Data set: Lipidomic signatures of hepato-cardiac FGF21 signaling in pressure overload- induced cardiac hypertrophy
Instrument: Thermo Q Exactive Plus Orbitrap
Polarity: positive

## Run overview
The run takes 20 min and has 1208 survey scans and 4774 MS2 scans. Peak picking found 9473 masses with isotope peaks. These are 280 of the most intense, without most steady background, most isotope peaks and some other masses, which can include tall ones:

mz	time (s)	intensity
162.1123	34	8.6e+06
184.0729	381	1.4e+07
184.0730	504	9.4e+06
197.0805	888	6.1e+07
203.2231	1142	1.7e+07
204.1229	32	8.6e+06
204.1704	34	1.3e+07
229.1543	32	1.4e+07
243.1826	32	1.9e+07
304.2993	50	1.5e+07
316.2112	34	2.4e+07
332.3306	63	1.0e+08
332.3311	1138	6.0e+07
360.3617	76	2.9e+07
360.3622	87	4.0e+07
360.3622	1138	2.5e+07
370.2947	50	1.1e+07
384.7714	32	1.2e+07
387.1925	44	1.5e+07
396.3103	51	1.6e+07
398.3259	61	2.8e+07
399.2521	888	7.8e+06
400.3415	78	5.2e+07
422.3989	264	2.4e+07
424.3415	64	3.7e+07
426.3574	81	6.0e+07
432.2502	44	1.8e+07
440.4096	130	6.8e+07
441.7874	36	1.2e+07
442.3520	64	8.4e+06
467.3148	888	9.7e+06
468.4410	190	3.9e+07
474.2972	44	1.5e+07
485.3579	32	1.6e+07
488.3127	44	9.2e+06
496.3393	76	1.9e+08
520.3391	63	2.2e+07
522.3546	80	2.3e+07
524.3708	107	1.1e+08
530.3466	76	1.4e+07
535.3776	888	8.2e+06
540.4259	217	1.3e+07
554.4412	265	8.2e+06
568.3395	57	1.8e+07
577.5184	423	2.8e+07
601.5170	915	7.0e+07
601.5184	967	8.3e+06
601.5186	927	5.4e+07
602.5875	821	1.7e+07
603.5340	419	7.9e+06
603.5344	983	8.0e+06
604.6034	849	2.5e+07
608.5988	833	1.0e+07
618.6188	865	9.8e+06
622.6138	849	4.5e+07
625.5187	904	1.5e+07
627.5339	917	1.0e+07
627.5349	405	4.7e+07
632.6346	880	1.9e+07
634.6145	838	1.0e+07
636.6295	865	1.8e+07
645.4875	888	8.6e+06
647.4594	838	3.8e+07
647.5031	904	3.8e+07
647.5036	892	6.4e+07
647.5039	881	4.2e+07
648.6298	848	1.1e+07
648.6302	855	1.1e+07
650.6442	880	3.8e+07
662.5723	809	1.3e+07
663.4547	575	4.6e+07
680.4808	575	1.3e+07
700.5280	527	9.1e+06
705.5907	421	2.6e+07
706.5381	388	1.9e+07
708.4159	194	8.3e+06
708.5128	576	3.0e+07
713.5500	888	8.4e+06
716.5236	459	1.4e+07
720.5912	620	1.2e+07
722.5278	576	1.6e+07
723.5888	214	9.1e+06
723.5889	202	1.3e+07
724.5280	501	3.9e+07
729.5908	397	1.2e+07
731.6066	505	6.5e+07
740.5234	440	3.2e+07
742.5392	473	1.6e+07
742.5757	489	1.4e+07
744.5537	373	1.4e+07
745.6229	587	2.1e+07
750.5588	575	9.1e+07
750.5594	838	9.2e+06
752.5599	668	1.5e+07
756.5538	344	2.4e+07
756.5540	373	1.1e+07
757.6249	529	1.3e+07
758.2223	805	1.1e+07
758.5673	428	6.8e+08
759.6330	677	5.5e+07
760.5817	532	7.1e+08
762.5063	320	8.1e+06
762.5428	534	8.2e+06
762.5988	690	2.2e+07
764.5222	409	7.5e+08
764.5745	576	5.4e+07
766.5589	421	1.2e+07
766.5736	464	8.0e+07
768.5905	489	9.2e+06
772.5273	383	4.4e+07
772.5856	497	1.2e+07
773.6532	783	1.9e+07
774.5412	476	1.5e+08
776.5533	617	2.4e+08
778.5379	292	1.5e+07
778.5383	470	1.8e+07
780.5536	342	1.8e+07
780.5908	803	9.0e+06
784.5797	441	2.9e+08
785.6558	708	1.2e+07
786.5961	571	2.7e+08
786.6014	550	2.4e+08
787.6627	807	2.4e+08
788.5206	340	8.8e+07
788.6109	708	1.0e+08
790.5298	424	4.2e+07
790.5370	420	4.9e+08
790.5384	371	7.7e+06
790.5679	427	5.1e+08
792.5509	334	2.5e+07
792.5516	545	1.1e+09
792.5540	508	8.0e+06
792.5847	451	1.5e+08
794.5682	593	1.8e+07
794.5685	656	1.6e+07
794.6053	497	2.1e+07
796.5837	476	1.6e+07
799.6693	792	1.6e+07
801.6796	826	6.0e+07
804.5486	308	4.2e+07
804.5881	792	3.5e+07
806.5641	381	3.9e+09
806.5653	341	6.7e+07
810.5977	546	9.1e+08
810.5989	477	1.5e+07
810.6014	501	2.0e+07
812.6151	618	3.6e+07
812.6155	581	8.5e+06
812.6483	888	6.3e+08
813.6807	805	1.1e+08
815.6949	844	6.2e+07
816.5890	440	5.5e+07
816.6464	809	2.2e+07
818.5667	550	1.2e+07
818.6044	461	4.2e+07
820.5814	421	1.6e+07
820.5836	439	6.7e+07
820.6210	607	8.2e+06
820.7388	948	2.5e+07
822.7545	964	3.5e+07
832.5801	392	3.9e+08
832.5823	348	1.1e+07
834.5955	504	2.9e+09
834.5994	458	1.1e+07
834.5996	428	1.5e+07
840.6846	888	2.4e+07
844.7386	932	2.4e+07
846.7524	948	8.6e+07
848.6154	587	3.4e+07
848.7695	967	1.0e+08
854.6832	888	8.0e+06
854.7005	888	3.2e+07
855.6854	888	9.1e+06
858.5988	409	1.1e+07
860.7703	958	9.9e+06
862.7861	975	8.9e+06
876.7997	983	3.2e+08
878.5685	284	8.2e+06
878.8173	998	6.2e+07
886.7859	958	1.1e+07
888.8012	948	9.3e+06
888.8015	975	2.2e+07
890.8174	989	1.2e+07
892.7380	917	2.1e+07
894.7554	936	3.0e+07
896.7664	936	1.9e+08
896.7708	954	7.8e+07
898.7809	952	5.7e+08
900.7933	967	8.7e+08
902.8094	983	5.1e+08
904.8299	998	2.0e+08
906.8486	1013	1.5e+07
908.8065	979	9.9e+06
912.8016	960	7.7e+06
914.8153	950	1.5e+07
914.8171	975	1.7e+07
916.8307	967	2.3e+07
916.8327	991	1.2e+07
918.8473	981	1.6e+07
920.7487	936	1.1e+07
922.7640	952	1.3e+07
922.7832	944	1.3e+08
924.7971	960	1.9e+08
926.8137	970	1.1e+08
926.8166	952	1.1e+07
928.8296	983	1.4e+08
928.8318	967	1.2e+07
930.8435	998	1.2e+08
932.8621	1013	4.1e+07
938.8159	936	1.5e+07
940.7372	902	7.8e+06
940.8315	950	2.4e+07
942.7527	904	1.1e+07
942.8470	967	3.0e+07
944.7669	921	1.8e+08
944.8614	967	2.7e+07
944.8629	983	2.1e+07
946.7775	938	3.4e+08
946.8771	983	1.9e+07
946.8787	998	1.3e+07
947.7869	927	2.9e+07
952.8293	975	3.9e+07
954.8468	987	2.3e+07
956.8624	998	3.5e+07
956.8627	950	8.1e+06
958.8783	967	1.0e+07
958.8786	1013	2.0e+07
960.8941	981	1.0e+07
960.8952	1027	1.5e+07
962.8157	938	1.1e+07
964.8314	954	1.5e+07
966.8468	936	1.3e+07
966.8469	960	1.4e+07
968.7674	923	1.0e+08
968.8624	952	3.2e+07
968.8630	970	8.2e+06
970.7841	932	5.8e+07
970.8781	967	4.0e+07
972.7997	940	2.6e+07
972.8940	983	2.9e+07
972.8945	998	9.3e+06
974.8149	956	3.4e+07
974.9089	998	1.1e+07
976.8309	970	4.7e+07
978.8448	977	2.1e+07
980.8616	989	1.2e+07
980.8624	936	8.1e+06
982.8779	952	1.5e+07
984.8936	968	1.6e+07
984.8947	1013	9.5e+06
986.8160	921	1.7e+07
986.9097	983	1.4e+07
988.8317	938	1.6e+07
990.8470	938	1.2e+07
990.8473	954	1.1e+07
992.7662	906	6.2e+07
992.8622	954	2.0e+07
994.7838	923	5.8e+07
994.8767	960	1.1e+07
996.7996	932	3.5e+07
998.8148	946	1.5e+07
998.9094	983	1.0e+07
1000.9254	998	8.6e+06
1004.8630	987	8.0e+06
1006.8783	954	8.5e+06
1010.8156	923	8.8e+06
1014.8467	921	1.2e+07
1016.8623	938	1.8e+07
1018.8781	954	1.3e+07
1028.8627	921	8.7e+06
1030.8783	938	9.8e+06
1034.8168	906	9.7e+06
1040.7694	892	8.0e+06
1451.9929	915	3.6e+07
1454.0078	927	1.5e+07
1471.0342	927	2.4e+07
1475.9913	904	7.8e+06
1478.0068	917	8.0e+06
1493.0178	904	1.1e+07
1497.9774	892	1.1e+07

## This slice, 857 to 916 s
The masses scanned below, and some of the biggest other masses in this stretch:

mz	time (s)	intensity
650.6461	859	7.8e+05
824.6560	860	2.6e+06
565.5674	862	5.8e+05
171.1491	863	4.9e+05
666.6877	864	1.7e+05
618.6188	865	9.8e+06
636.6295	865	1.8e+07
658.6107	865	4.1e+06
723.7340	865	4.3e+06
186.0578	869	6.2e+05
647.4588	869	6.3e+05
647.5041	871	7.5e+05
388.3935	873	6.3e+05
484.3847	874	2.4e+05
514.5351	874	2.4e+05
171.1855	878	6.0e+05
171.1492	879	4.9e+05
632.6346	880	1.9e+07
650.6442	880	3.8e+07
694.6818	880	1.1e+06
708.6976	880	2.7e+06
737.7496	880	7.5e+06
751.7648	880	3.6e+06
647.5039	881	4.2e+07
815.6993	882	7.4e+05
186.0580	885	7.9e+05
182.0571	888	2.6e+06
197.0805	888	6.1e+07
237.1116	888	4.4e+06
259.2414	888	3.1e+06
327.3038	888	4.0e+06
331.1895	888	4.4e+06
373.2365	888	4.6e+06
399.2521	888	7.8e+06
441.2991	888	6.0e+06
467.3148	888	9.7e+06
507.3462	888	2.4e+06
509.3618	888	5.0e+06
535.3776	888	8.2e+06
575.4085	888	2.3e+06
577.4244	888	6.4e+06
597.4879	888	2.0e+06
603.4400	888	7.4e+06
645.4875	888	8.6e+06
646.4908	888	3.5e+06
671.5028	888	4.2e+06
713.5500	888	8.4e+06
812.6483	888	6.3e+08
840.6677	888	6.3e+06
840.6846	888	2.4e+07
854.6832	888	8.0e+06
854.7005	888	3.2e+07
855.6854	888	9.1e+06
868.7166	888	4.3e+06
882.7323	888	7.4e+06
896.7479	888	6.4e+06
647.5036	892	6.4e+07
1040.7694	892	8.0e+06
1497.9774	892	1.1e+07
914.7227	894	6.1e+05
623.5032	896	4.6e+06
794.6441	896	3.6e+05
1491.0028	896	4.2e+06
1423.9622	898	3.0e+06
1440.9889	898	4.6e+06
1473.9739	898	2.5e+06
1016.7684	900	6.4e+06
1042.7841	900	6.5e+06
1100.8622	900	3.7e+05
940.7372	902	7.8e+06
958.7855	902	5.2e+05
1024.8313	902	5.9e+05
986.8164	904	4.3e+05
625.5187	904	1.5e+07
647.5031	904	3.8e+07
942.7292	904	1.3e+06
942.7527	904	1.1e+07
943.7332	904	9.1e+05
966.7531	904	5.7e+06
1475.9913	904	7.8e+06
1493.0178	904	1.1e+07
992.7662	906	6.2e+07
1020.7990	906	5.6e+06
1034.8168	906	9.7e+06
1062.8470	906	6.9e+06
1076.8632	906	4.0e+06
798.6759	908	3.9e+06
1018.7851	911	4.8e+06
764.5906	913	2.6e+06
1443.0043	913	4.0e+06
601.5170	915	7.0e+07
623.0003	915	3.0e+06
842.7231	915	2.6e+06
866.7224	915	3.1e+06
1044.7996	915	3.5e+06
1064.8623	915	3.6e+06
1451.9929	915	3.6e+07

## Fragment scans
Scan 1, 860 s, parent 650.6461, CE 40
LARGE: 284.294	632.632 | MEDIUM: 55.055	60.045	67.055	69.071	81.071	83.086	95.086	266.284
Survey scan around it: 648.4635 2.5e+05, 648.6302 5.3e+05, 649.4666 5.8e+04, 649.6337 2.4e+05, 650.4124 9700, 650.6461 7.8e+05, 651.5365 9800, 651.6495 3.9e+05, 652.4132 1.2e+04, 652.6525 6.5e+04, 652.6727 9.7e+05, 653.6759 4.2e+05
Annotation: Composition C42H84NO3+; not identified further. Likely class: Sphingolipids.
Fragment ions: 284.294 = C18H38NO+; 266.284 = C18H36N+; 95.086 = C7H11+; 83.086 = C6H11+; 81.071 = C6H9+; 69.071 = C5H9+; 67.055 = C5H7+; 60.045 = C2H6NO+; 55.055 = C4H7+

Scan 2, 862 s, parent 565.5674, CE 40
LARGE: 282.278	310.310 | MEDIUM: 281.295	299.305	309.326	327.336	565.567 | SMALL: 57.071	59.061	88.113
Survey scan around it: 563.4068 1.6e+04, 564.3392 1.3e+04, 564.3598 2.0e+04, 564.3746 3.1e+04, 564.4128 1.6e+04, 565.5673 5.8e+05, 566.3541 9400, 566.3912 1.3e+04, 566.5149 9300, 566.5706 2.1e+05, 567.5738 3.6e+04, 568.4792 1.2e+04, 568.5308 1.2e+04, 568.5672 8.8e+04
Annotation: Likely N-[2-(hexadecanoylamino)ethyl]octadecanamide, CCCCCCCCCCCCCCCCCC(=O)NCCNC(=O)CCCCCCCCCCCCCCC or a close isomer (C36H72N2O2, [M+H]+). Likely class: Fatty Acyls.
Fragment ions: 565.567 = precursor; 327.336 = C20H43N2O+; 310.310 = C20H40NO+; 299.305 = C18H39N2O+; 282.278 = C18H36NO+; 281.295 = C18H37N2+; 88.113 = C5H14N+; 59.061 = C2H7N2+; 57.071 = C4H9+

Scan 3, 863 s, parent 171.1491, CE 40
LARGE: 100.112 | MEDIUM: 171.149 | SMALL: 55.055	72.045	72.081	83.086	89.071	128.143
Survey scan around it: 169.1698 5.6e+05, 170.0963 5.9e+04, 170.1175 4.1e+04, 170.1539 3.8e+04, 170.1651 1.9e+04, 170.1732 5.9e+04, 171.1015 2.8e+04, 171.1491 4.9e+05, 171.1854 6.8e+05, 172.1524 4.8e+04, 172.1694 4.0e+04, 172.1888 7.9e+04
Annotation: C9H19N2O+; most likely C9H18N2O as [M+H]+. No structure assigned. The spectrum may be mixed.
Fragment ions: 171.149 = precursor; 128.143 = C8H18N+; 100.112 = C6H14N+; 89.071 = C3H9N2O+; 72.081 = C4H10N+; 72.045 = C3H6NO+; 55.055 = C4H7+
Ranked candidates for C9H18N2O [M+H]+: 21% 2-amino-N-cyclohexylpropanamide, CC(N)C(=O)NC1CCCCC1; 79% something else

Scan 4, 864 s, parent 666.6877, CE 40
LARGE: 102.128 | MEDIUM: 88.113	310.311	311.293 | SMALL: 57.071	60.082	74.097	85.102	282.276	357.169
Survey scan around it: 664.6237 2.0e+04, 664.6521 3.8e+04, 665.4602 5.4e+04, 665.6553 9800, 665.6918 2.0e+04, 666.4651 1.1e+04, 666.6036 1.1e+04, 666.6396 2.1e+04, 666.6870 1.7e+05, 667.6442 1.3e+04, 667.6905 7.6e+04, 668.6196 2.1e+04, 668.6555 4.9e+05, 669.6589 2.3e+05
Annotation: Low-mass fragments fit 102.128 C6H16N+, 88.113 C5H14N+, 85.102 C6H13+, 74.097 C4H12N+, 60.082 C3H10N+, 57.071 C4H9+. Ranked ion formulas (unconfirmed): C47H88N+ 0.33. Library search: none.

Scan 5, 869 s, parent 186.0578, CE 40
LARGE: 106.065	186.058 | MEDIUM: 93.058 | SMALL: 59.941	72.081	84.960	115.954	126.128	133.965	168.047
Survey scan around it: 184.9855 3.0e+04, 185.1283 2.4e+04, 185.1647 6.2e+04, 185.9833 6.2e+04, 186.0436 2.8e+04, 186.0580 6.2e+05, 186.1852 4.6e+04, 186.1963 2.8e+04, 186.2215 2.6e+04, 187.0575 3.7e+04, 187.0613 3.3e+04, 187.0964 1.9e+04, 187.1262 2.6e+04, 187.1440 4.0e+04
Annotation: Best ion formula, uncertain: C8H12NO2S+. This spectrum alone may not be enough to confirm it.
Fragment ions: 186.058 = precursor; 106.065 = C7H8N+; 93.058 = C6H7N+•; 72.081 = C4H10N+

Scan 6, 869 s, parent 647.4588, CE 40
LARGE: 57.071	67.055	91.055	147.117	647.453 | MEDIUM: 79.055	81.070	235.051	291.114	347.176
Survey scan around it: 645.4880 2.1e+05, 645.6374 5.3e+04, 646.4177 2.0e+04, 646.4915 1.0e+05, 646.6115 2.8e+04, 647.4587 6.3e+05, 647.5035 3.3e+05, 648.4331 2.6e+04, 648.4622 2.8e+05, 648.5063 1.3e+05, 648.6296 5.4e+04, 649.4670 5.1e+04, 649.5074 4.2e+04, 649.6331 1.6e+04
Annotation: Low-mass fragments fit 147.117 C11H15+, 91.055 C7H7+, 81.070 C6H9+, 79.055 C6H7+, 67.055 C5H7+, 57.071 C4H9+. Possible markers: 91.055 (benzyl or tropylium). Formula: undetermined. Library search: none.

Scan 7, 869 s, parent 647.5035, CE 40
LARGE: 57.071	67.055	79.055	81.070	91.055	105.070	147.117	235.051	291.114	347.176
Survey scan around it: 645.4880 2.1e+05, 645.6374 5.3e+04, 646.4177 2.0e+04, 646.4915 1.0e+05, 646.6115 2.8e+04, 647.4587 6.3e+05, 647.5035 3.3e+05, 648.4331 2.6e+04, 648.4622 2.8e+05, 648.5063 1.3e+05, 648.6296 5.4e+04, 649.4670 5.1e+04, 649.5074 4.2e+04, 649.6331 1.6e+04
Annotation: C43H67O4+; most likely C43H68O5 as [M+H-H2O]+. No structure assigned. This scan alone may not settle the call. The spectrum may be mixed.
Fragment ions: 147.117 = C11H15+; 105.070 = C8H9+; 91.055 = C7H7+; 81.070 = C6H9+; 79.055 = C6H7+; 67.055 = C5H7+; 57.071 = C4H9+

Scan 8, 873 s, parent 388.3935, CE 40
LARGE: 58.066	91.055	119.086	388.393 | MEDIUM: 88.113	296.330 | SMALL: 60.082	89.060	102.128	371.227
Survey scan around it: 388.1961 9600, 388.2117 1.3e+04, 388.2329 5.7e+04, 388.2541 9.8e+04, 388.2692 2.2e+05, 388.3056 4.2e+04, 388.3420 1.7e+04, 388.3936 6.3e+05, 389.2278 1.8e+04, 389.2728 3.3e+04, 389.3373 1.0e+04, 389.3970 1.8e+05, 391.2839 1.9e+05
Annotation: Likely N-Benzyldimethylstearyl ammonium, CCCCCCCCCCCCCCCCCC[N+](C)(C)Cc1ccccc1 or a close isomer (C27H50N, [M]+). Likely class: Benzene and substituted derivatives.
Fragment ions: 388.393 = precursor; 119.086 = C9H11+; 102.128 = C6H16N+; 91.055 = C7H7+; 88.113 = C5H14N+; 60.082 = C3H10N+; 58.066 = C3H8N+

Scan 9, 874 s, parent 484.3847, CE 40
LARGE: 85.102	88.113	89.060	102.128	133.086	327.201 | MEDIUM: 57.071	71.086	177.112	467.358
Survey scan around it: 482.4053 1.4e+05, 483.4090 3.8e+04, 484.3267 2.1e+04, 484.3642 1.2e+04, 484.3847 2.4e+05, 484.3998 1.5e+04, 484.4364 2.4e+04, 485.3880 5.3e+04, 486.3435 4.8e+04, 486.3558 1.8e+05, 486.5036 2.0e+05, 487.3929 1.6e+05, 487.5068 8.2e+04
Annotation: Best ion formula, uncertain: C24H54NO8+. Likely class: Organooxygen compounds.
Fragment ions: 467.358 = C24H51O8+; 327.201 = C14H31O8+; 177.112 = C8H17O4+; 133.086 = C6H13O3+; 89.060 = C4H9O2+; 85.102 = C6H13+; 71.086 = C5H11+; 57.071 = C4H9+

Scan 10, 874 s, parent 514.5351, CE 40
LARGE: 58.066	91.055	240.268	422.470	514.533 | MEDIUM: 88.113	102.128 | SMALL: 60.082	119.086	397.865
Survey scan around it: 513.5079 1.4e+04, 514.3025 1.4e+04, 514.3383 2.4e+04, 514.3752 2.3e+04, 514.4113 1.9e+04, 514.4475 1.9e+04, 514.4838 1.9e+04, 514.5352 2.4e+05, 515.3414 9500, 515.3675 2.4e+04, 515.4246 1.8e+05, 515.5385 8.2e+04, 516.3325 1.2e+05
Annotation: Low-mass fragments fit 119.086 C9H11+, 102.128 C6H16N+, 91.055 C7H7+, 88.113 C5H14N+, 60.082 C3H10N+, 58.066 C3H8N+. Possible markers: 91.055 (benzyl or tropylium). Formula: undetermined. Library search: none.

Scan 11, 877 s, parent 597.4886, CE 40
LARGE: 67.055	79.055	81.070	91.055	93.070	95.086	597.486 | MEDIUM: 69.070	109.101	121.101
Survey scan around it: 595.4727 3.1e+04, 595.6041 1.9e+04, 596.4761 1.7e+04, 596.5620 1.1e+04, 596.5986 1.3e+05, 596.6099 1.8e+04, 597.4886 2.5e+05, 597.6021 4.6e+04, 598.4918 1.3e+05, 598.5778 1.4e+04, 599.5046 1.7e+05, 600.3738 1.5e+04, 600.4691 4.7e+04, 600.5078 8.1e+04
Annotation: Best ion formula, uncertain: C39H65O4+.
Fragment ions: 597.486 = precursor; 121.101 = C9H13+; 109.101 = C8H13+; 95.086 = C7H11+; 93.070 = C7H9+; 91.055 = C7H7+; 81.070 = C6H9+; 79.055 = C6H7+; 69.070 = C5H9+; 67.055 = C5H7+

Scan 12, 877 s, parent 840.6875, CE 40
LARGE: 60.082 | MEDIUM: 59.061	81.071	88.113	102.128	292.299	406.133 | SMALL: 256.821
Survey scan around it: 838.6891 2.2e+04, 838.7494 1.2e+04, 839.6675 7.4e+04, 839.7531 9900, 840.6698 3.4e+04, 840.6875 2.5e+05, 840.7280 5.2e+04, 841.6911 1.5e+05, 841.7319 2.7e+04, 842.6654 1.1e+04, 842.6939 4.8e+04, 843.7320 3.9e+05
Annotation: Low-mass fragments fit 102.128 C6H16N+, 88.113 C5H14N+, 81.071 C6H9+, 60.082 C3H10N+, 59.061 C2H7N2+. Formula: undetermined. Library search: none.

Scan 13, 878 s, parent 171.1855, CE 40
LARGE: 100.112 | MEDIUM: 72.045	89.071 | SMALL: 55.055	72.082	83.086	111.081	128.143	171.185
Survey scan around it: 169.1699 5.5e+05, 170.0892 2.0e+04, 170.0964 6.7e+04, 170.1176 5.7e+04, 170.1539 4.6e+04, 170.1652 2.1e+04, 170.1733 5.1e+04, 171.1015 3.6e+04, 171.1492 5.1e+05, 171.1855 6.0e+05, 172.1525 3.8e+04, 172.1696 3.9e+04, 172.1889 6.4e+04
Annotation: C10H23N2+; most likely C10H22N2 as [M+H]+. No structure assigned. The spectrum may be mixed.
Fragment ions: 171.185 = precursor; 128.143 = C8H18N+; 100.112 = C6H14N+; 72.082 = C4H10N+; 55.055 = C4H7+

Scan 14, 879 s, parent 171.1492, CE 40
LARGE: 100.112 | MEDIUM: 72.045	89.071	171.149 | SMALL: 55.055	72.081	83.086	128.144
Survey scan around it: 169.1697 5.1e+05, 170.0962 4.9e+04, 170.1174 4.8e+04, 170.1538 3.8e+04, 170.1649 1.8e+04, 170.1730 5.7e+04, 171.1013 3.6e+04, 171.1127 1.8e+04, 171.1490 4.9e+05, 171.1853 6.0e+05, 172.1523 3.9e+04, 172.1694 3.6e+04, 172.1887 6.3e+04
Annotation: C9H19N2O+; most likely C9H18N2O as [M+H]+. No structure assigned. The spectrum may be mixed.
Fragment ions: 171.149 = precursor; 128.144 = C8H18N+; 100.112 = C6H14N+; 89.071 = C3H9N2O+; 72.081 = C4H10N+; 72.045 = C3H6NO+; 55.055 = C4H7+
Ranked candidates for C9H18N2O [M+H]+: 21% 2-amino-N-cyclohexylpropanamide, CC(N)C(=O)NC1CCCCC1; 79% something else

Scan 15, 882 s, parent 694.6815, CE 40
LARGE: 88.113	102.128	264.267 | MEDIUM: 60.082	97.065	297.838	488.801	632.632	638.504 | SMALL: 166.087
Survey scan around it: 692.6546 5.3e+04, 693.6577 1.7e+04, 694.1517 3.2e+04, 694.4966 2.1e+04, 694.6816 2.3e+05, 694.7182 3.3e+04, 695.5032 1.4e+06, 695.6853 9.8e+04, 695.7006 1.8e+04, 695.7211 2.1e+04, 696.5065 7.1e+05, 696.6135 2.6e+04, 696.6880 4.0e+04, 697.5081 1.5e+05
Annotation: Low-mass fragments fit 102.128 C6H16N+, 88.113 C5H14N+, 60.082 C3H10N+. Formula: undetermined. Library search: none.

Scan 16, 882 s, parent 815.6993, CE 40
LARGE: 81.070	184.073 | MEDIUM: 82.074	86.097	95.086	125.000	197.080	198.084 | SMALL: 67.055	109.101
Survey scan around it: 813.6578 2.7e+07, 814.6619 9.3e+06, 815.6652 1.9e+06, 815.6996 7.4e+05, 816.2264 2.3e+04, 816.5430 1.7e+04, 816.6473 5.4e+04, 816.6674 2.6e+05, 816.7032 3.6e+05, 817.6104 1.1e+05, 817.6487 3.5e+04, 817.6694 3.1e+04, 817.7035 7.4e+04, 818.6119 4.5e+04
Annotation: C47H96N2O6P+; most likely C47H95N2O6P as [M+H]+. No structure assigned. The spectrum may be mixed.
Fragment ions: 184.073 = C5H15NO4P+; 125.000 = C2H6O4P+; 109.101 = C8H13+; 95.086 = C7H11+; 86.097 = C5H12N+; 81.070 = C6H9+; 67.055 = C5H7+

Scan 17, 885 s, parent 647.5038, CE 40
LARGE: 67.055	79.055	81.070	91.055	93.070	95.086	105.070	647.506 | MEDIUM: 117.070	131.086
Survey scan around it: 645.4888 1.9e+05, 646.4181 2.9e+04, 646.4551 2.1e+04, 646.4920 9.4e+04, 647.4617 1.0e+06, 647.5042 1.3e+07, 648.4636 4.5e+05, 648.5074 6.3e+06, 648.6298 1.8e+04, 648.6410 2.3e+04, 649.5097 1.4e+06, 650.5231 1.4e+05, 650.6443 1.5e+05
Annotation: C43H67O4+; most likely C43H68O5 as [M+H-H2O]+. No structure assigned.
Fragment ions: 647.506 = precursor; 131.086 = C10H11+; 117.070 = C9H9+; 105.070 = C8H9+; 95.086 = C7H11+; 93.070 = C7H9+; 91.055 = C7H7+; 81.070 = C6H9+; 79.055 = C6H7+; 67.055 = C5H7+

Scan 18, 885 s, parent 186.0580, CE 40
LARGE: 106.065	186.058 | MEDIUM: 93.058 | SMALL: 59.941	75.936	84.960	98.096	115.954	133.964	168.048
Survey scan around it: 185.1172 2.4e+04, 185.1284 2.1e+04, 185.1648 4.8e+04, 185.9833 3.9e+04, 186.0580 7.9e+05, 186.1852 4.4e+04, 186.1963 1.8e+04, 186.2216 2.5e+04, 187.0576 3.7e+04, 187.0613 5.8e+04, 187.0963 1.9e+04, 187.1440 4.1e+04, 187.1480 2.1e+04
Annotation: Best ion formula, uncertain: C8H12NO2S+. This spectrum alone may not be enough to confirm it.
Fragment ions: 186.058 = precursor; 168.048 = C8H10NOS+; 106.065 = C7H8N+; 98.096 = C6H12N+; 93.058 = C6H7N+•

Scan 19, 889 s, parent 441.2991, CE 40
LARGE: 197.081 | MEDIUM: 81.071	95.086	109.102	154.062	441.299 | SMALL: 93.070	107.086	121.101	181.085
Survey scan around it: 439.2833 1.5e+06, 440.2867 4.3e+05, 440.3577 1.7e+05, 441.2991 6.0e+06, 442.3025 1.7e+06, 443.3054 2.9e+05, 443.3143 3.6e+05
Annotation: Best ion formula, uncertain: C28H41O4+.
Fragment ions: 441.299 = precursor; 197.081 = C10H13O4+; 154.062 = C8H10O3+•; 121.101 = C9H13+; 109.102 = C8H13+; 107.086 = C8H11+; 95.086 = C7H11+; 93.070 = C7H9+; 81.071 = C6H9+

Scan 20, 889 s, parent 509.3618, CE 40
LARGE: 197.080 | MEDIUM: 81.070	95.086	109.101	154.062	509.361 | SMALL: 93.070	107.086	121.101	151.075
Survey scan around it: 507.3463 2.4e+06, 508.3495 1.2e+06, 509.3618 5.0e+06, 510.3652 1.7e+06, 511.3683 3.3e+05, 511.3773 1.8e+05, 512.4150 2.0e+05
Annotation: Best ion formula, uncertain: C33H49O4+.
Fragment ions: 509.361 = precursor; 197.080 = C10H13O4+; 154.062 = C8H10O3+•; 151.075 = C9H11O2+; 121.101 = C9H13+; 109.101 = C8H13+; 107.086 = C8H11+; 95.086 = C7H11+; 93.070 = C7H9+; 81.070 = C6H9+

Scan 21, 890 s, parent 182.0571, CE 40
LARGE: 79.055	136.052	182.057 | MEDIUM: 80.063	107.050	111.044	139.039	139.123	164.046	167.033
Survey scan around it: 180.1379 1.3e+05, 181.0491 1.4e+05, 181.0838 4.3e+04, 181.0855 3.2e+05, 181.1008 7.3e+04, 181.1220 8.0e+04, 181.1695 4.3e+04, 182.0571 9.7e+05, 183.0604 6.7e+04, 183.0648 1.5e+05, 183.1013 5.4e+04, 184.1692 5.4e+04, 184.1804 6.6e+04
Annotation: C7H8N3O3+; most likely C7H7N3O3 as [M+H]+. No structure assigned.
Fragment ions: 182.057 = precursor; 167.033 = C6H5N3O3+•; 164.046 = C7H6N3O2+; 136.052 = C6H6N3O+; 111.044 = C6H7O2+; 79.055 = C6H7+

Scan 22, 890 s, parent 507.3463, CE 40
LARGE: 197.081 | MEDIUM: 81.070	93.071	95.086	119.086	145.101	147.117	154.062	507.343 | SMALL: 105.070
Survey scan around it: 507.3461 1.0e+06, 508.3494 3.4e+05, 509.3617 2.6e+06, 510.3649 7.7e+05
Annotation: Ranked ion formulas (unconfirmed): C33H47O4+ 0.76. If C33H47O4+: fragment formulas: 197.081 C10H13O4+, 147.117 C11H15+, 145.101 C11H13+, 119.086 C9H11+, 105.070 C8H9+, 95.086 C7H11+, 93.071 C7H9+, 81.070 C6H9+. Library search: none.

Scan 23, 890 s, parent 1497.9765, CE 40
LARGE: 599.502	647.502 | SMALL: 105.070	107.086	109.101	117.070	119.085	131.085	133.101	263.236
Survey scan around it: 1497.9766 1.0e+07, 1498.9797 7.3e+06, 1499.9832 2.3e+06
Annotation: Composition C85H143O17P2+; not identified further. Some main peaks are unassigned, so the spectrum may be mixed.

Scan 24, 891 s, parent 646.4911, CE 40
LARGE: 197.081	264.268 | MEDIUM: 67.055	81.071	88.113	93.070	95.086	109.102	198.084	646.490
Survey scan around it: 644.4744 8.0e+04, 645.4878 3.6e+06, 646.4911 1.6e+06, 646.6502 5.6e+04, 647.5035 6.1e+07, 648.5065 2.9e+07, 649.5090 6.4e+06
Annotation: Low-mass fragments fit 109.102 C8H13+, 95.086 C7H11+, 93.070 C7H9+, 88.113 C5H14N+, 81.071 C6H9+, 67.055 C5H7+. Ranked ion formulas (unconfirmed): C35H68NO9+ 0.11. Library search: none.

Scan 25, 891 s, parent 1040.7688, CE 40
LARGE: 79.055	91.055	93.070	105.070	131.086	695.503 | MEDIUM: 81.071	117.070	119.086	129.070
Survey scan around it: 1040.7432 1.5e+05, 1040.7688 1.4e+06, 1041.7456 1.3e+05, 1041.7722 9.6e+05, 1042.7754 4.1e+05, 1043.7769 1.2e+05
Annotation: Best ion formula, uncertain: C69H102NO6+.
Fragment ions: 695.503 = C47H67O4+; 131.086 = C10H11+; 129.070 = C10H9+; 119.086 = C9H11+; 117.070 = C9H9+; 105.070 = C8H9+; 93.070 = C7H9+; 91.055 = C7H7+; 81.071 = C6H9+; 79.055 = C6H7+

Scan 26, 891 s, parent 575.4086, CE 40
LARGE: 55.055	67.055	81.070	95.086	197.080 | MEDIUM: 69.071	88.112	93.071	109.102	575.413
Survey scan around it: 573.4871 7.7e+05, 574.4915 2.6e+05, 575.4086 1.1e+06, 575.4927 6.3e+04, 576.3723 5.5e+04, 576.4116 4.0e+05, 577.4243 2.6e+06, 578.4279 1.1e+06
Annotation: Low-mass fragments fit 109.102 C8H13+, 95.086 C7H11+, 93.071 C7H9+, 88.112 C5H14N+, 81.070 C6H9+, 69.071 C5H9+, 67.055 C5H7+, 55.055 C4H7+. Formula: undetermined. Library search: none.

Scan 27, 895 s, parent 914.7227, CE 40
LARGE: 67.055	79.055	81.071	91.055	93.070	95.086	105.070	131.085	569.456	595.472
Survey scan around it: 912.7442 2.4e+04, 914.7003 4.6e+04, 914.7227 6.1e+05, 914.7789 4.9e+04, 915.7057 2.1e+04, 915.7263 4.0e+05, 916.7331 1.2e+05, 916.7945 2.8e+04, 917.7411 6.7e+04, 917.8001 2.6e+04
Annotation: Composition C59H96NO6+; not identified further. Likely class: Glycerolipids.
Fragment ions: 595.472 = C39H63O4+; 569.456 = C37H61O4+; 131.085 = C10H11+; 105.070 = C8H9+; 95.086 = C7H11+; 93.070 = C7H9+; 91.055 = C7H7+; 81.071 = C6H9+; 79.055 = C6H7+; 67.055 = C5H7+

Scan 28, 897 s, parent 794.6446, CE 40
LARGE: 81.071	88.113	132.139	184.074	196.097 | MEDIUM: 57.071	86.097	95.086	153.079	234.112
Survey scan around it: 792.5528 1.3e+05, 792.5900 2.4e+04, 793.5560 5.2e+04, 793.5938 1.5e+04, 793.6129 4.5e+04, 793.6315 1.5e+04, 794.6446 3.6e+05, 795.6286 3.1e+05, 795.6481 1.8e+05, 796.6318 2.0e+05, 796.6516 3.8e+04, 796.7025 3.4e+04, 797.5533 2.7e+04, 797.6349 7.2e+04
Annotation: Low-mass fragments fit 132.139 C7H18NO+, 95.086 C7H11+, 88.113 C5H14N+, 86.097 C5H12N+, 81.071 C6H9+, 57.071 C4H9+. Formula: undetermined. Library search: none.

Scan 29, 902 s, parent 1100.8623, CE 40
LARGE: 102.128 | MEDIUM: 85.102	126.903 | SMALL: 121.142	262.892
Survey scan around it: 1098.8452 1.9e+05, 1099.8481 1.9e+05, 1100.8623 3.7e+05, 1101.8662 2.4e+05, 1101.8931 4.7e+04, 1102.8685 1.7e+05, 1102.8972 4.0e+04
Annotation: Low-mass fragments fit 102.128 C6H16N+, 85.102 C6H13+. Formula: undetermined. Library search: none.

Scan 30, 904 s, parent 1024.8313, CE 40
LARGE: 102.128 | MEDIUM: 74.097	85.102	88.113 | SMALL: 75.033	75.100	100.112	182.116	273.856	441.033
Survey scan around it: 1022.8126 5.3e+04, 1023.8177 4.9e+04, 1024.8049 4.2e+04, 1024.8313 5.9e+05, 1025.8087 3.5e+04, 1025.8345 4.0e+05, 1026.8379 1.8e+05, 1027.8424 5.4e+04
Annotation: Low-mass fragments fit 102.128 C6H16N+, 100.112 C6H14N+, 88.113 C5H14N+, 85.102 C6H13+, 74.097 C4H12N+. Formula: undetermined. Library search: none.

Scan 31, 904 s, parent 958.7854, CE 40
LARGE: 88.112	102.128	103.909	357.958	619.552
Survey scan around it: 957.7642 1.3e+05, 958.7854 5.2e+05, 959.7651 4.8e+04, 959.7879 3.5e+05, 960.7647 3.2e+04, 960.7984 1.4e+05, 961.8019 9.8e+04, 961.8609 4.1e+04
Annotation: Best ion formula, uncertain: C62H104NO6+.

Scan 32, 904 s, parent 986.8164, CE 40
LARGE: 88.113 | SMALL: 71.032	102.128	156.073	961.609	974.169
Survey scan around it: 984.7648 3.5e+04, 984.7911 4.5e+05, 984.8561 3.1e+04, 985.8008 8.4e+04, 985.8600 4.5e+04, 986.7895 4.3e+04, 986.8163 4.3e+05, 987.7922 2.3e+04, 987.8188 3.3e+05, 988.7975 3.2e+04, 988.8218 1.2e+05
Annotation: Best ion formula, uncertain: C64H108NO6+.

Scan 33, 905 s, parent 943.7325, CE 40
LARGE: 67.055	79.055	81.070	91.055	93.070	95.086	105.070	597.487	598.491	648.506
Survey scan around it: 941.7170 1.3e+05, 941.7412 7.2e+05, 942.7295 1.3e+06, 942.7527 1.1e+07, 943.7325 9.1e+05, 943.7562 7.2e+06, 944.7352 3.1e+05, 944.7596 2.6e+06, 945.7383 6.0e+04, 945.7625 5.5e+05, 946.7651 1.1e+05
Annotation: Low-mass fragments fit 105.070 C8H9+, 95.086 C7H11+, 93.070 C7H9+, 91.055 C7H7+, 81.070 C6H9+, 79.055 C6H7+, 67.055 C5H7+. Possible markers: 91.055 (benzyl or tropylium). Formula: undetermined. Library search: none. The spectrum may be mixed.

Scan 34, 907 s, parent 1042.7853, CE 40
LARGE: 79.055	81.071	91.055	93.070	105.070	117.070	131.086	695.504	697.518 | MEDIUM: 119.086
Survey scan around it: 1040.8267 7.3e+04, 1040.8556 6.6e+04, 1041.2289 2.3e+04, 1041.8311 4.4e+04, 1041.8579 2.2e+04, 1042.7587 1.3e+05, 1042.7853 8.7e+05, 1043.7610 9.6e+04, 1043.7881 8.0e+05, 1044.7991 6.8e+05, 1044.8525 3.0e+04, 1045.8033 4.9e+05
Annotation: C69H104NO6+; most likely C69H100O6 as [M+NH4]+. No structure assigned. Likely class: Glycerolipids.
Fragment ions: 697.518 = C47H69O4+; 695.504 = C47H67O4+; 131.086 = C10H11+; 119.086 = C9H11+; 117.070 = C9H9+; 105.070 = C8H9+; 93.070 = C7H9+; 91.055 = C7H7+; 81.071 = C6H9+; 79.055 = C6H7+

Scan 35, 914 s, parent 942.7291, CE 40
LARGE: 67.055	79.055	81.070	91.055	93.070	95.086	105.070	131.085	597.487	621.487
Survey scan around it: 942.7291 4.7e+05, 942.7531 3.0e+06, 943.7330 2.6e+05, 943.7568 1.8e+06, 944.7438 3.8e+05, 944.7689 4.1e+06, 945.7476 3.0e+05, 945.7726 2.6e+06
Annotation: Low-mass fragments fit 131.085 C10H11+, 105.070 C8H9+, 95.086 C7H11+, 93.070 C7H9+, 91.055 C7H7+, 81.070 C6H9+, 79.055 C6H7+, 67.055 C5H7+. Possible markers: 91.055 (benzyl or tropylium). Formula: undetermined. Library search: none. The spectrum may be mixed.

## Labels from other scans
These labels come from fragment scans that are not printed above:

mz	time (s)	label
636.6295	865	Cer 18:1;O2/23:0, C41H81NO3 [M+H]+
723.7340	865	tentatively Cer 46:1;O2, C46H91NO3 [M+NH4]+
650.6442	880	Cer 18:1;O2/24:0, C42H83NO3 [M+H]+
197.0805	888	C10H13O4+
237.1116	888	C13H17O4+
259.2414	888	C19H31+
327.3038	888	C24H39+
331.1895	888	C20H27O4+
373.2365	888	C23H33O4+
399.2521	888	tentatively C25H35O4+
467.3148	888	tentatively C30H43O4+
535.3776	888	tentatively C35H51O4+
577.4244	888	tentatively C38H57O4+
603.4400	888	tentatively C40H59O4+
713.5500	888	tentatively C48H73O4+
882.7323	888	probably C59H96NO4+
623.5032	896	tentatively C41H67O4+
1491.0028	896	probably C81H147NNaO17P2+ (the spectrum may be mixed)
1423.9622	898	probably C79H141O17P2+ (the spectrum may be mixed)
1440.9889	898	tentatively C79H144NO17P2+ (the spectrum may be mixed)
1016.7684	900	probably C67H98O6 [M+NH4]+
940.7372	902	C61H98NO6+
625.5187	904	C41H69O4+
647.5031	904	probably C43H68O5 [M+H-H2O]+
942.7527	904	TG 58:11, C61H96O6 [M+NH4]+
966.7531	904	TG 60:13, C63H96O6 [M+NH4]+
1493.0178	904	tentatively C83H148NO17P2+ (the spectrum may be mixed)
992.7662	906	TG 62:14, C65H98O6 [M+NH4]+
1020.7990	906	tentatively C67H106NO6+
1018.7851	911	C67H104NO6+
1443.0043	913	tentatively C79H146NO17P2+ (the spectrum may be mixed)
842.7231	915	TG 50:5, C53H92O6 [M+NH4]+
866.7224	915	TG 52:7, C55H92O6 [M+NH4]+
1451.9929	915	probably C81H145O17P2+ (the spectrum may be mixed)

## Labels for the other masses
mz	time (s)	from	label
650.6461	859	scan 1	C42H84NO3+
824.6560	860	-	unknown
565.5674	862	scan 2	likely N-[2-(hexadecanoylamino)ethyl]octadecanamide or an isomer, C36H72N2O2 [M+H]+, usually a lab contaminant
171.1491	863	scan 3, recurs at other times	probably C9H18N2O [M+H]+ (the spectrum may be mixed) (perhaps background, or a peak's tail)
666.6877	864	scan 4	unknown
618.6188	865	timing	probably [M+H-H2O]+ of the molecule that gives 636.6295 (Cer 18:1;O2/23:0)
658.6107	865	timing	probably [M+Na]+ of the molecule that gives 636.6295 (Cer 18:1;O2/23:0)
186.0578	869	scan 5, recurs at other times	tentatively C8H12NO2S+ (perhaps background, or a peak's tail)
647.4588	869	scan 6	unknown
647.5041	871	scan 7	probably C43H68O5 [M+H-H2O]+ (the spectrum may be mixed)
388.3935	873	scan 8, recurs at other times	likely N-Benzyldimethylstearyl ammonium or an isomer, C27H50N [M]+, usually a lab contaminant (perhaps background, or a peak's tail)
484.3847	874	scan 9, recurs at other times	tentatively C24H54NO8+ (perhaps background, or a peak's tail)
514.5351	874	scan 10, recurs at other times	unknown (perhaps background, or a peak's tail)
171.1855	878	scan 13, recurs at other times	probably C10H22N2 [M+H]+ (the spectrum may be mixed) (perhaps background, or a peak's tail)
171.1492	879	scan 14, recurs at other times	probably C9H18N2O [M+H]+ (the spectrum may be mixed) (perhaps background, or a peak's tail)
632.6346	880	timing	probably [M+H-H2O]+ of the molecule that gives 650.6442 (Cer 18:1;O2/24:0)
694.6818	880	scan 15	unknown
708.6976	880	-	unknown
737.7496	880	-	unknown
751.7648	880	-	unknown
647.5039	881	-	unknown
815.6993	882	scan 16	probably C47H95N2O6P [M+H]+ (the spectrum may be mixed)
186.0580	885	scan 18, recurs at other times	tentatively C8H12NO2S+ (perhaps background, or a peak's tail)
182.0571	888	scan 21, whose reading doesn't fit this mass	unknown
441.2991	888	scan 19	tentatively C28H41O4+
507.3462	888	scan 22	unknown
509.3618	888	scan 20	tentatively C33H49O4+
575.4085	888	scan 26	unknown
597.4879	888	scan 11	tentatively C39H65O4+
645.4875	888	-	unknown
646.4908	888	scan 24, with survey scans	probably an isotope peak of 645.4875
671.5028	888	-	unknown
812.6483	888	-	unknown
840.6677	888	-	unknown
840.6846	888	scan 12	unknown
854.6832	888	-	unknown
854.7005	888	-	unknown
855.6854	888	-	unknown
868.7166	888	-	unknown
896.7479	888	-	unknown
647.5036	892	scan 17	probably C43H68O5 [M+H-H2O]+
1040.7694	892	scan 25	tentatively C69H102NO6+
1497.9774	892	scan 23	probably C85H143O17P2+ (the spectrum may be mixed)
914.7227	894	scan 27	C59H96NO6+
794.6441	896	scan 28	unknown
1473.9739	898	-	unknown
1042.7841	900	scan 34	probably C69H100O6 [M+NH4]+
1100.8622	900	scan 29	unknown
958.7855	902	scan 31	tentatively C62H104NO6+
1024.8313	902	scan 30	unknown
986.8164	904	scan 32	tentatively C64H108NO6+
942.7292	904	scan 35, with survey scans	probably an isotope peak of 940.7372
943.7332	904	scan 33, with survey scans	probably an isotope peak of 940.7372
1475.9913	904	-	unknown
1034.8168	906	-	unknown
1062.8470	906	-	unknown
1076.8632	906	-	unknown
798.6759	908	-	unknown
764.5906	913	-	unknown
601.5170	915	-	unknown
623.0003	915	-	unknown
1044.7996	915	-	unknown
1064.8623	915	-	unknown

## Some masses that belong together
- At 865 s, 3 masses probably come from one molecule, Cer 18:1;O2/23:0 (C41H81NO3): 636.6295 [M+H]+, 658.6107 [M+Na]+ and 618.6188 [M+H-H2O]+.
- At 880 s, 2 masses probably come from one molecule, Cer 18:1;O2/24:0 (C42H83NO3): 650.6442 [M+H]+ and 632.6346 [M+H-H2O]+.